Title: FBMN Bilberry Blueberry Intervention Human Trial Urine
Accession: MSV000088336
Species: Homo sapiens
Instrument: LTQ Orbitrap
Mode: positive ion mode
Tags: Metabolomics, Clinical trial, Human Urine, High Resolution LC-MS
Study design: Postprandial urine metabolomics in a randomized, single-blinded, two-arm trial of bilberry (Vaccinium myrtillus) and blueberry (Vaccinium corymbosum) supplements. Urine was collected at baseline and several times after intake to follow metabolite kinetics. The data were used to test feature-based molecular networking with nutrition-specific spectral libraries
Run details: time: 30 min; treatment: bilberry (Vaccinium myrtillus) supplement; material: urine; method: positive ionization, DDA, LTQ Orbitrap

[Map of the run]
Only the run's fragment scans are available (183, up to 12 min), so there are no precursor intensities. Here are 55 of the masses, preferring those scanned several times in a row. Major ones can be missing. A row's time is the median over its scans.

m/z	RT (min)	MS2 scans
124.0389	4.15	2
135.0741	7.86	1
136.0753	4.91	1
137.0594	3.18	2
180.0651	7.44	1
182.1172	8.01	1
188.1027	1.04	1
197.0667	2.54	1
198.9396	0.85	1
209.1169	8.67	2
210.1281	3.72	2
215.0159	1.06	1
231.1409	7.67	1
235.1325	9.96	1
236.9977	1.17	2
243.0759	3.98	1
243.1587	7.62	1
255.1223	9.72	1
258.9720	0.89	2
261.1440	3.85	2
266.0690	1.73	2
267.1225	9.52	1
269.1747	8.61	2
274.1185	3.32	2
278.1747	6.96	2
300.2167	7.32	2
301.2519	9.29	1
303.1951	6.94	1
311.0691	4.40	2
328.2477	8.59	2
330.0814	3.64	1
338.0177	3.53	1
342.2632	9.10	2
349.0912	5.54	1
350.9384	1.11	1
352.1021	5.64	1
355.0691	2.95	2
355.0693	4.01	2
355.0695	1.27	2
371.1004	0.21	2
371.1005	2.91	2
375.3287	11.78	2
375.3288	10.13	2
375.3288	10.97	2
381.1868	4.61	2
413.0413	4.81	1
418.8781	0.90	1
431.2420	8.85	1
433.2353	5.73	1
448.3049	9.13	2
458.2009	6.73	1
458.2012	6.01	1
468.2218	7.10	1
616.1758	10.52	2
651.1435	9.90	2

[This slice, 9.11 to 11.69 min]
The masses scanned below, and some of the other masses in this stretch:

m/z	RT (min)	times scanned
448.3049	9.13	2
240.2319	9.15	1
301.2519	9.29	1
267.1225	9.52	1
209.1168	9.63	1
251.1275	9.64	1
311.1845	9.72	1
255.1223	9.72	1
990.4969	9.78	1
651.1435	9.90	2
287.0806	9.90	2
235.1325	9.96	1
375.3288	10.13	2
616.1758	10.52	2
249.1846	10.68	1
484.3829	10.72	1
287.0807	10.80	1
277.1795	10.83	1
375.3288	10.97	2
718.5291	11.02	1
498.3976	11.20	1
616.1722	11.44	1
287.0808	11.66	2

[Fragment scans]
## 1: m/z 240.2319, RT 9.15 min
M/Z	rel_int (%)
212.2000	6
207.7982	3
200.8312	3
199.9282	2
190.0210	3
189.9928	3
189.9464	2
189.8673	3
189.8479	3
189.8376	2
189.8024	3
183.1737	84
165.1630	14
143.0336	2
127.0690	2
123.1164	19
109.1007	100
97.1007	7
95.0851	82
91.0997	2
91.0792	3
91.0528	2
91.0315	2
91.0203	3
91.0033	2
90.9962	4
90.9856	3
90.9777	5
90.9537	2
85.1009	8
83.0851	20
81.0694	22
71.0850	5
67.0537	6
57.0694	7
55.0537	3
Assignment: Best ion formula, uncertain: C15H30NO+. Confidence 0.60.
Assigned peaks: m/z 212.2000 C13H26NO+ (C2H4 lost); m/z 183.1737 C12H23O+ (C3H7N lost); m/z 165.1630 C12H21+ (C3H9NO lost); m/z 123.1164 C9H15+ (C6H15NO lost); m/z 109.1007 C8H13+ (C7H17NO lost); m/z 97.1007 C7H13+ (C8H17NO lost); m/z 95.0851 C7H11+ (C8H19NO lost); m/z 85.1009 C6H13+ (C9H17NO lost); m/z 83.0851 C6H11+ (C9H19NO lost); m/z 81.0694 C6H9+ (C9H21NO lost); m/z 71.0850 C5H11+ (C10H19NO lost); m/z 67.0537 C5H7+ (C10H23NO lost); m/z 57.0694 C4H9+ (C11H21NO lost)

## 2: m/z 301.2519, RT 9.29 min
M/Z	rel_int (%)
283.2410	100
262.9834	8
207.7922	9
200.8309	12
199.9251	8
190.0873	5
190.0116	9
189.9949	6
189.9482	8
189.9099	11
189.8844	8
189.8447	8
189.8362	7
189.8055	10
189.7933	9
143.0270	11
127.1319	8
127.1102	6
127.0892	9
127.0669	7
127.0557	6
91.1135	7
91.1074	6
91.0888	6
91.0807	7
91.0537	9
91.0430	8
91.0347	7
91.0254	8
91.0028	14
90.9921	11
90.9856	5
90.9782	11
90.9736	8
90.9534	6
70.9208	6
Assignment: Best ion formula, uncertain: C21H33O+. Confidence 0.85.
Assigned peaks: m/z 283.2410 C21H31+ (H2O lost); m/z 91.0537 C7H7+

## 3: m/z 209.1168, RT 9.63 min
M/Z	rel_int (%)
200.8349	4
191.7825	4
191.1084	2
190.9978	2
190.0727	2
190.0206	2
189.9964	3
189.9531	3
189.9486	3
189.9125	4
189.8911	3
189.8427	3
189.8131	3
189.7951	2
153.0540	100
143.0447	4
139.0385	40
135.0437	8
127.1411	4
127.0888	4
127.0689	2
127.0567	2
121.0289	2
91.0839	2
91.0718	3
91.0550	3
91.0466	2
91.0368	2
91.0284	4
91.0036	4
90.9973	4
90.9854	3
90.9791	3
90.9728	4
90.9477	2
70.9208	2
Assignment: Likely formula C12H16O3 ([M+H]+, ion C12H17O3+). A better scan would help confirm this. Confidence 0.78.
Assigned peaks: m/z 153.0540 C8H9O3+ (C4H8 lost); m/z 139.0385 C7H7O3+ (C5H10 lost); m/z 135.0437 C8H7O2+ (C4H10O lost)

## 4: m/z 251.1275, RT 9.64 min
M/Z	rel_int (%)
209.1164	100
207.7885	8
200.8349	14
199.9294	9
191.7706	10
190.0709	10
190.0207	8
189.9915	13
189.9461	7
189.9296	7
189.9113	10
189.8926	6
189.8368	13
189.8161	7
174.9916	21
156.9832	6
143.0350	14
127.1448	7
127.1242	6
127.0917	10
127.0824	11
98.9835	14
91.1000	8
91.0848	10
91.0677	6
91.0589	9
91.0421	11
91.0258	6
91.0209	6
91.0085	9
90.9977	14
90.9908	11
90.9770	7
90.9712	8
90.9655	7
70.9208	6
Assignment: Best ion formula, uncertain: C14H19O4+. Much of the strong signal is not assigned to this ion.

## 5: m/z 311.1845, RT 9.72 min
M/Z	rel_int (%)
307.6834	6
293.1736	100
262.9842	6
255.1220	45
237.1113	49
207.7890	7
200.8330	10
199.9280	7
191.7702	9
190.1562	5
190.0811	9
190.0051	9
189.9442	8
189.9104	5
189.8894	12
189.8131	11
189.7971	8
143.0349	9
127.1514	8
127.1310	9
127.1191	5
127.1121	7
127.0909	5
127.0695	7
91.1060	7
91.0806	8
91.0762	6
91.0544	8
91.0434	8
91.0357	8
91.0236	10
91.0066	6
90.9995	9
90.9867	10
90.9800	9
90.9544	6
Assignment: Best ion formula, uncertain: C17H27O5+. Confidence 0.81.
Assigned peaks: m/z 293.1736 C17H25O4+ (H2O lost); m/z 255.1220 C13H19O5+ (C4H8 lost); m/z 237.1113 C13H17O4+ (C4H10O lost); m/z 127.1121 C8H15O+ (C9H12O4 lost); m/z 91.0544 C7H7+

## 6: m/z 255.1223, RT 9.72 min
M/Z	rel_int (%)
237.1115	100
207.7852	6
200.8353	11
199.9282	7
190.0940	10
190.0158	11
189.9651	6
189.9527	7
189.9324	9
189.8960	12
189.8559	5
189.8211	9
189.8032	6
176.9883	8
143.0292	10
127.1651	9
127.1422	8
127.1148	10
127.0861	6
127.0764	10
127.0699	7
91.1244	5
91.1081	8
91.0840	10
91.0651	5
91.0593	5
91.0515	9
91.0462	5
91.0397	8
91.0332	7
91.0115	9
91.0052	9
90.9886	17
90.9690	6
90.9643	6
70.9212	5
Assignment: Best ion formula, uncertain: C13H19O5+. Confidence 0.59.
Assigned peaks: m/z 237.1115 C13H17O4+ (H2O lost); m/z 91.0397 C3H7O3+ (C10H12O2 lost)

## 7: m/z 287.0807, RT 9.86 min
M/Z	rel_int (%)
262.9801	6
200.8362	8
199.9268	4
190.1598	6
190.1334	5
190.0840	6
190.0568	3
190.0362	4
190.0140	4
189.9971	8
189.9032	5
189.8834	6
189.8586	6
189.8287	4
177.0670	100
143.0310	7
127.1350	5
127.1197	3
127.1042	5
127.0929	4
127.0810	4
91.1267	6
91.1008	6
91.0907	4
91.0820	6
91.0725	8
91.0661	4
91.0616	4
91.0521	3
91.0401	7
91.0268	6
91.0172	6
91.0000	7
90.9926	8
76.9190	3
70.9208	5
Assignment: Best ion formula, uncertain: C9H21O6P2+. Confidence 0.57.
Candidates for C9H20O6P2 [M+H]+, with the chance of each: 45% CCC1(COP(C)(=O)OC)COP(C)(=O)OC1; 55% something else
Assigned peaks: m/z 177.0670 C7H14O3P+ (C2H7O3P lost)

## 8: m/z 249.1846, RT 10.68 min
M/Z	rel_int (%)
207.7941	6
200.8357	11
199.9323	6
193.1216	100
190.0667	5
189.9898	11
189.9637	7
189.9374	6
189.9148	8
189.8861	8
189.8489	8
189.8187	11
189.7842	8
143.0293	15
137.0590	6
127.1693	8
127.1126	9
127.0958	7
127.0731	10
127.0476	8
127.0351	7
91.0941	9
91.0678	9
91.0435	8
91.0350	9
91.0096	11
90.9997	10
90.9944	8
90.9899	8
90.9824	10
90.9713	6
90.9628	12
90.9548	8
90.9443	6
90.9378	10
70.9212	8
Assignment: Best ion formula, uncertain: C16H25O2+. Confidence 0.86.
Assigned peaks: m/z 193.1216 C12H17O2+ (C4H8 lost); m/z 137.0590 C8H9O2+ (C8H16 lost)

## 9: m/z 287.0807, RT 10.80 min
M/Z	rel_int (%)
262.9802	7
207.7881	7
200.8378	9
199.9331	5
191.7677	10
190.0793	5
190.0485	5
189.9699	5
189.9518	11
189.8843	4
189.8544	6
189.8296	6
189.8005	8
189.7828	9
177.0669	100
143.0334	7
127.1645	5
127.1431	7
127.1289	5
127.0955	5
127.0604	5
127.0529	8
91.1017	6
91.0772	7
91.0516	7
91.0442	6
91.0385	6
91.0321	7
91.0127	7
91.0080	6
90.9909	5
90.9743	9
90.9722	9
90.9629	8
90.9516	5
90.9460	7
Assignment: Best ion formula, uncertain: C9H21O6P2+. Confidence 0.57.
Candidates for C9H20O6P2 [M+H]+, with the chance of each: 38% CCC1(COP(C)(=O)OC)COP(C)(=O)OC1; 62% something else
Assigned peaks: m/z 177.0669 C7H14O3P+ (C2H7O3P lost); m/z 91.0385 C3H7O3+ (C6H14O3P2 lost)

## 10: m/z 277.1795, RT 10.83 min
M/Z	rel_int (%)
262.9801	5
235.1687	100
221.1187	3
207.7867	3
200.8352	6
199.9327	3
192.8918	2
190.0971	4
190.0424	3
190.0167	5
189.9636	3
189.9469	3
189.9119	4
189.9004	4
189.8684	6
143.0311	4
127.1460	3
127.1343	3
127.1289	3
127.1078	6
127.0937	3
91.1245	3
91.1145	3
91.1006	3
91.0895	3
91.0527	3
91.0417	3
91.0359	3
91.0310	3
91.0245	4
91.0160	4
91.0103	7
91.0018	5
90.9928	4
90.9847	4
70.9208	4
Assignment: Likely formula C17H24O3 ([M+H]+, ion C17H25O3+). Confidence 0.75.
Assigned peaks: m/z 235.1687 C15H23O2+ (C2H2O lost)

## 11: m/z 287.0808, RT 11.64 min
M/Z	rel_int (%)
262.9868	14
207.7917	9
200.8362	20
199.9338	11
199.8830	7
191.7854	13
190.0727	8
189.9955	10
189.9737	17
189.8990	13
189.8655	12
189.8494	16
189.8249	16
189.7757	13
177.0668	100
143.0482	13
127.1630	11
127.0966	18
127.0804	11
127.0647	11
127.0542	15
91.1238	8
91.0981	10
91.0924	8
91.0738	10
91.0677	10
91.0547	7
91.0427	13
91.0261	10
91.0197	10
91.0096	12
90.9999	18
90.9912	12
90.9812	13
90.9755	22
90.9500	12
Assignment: Best ion formula, uncertain: C9H21O6P2+. A better scan would help confirm this. Much of the strong signal is not assigned to this ion.

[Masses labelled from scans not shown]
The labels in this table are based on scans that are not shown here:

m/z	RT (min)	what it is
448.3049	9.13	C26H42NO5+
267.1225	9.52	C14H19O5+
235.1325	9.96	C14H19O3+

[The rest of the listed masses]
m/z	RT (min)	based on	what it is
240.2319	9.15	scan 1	tentatively C15H30NO+
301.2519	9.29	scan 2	tentatively C21H33O+
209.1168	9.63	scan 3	probably C12H16O3 [M+H]+
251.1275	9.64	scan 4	tentatively C14H19O4+ (the spectrum may be mixed)
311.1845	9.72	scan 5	tentatively C17H27O5+
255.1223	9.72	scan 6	tentatively C13H19O5+
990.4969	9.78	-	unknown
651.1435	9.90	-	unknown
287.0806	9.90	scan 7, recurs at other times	tentatively C9H21O6P2+ (perhaps background, or a peak's tail)
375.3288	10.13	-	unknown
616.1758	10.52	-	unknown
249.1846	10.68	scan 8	tentatively C16H25O2+
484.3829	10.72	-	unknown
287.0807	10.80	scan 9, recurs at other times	tentatively C9H21O6P2+ (perhaps background, or a peak's tail)
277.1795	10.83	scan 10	probably C17H24O3 [M+H]+
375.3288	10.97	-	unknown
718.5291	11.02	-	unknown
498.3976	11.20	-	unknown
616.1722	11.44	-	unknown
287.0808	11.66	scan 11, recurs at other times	tentatively C9H21O6P2+ (the spectrum may be mixed) (perhaps background, or a peak's tail)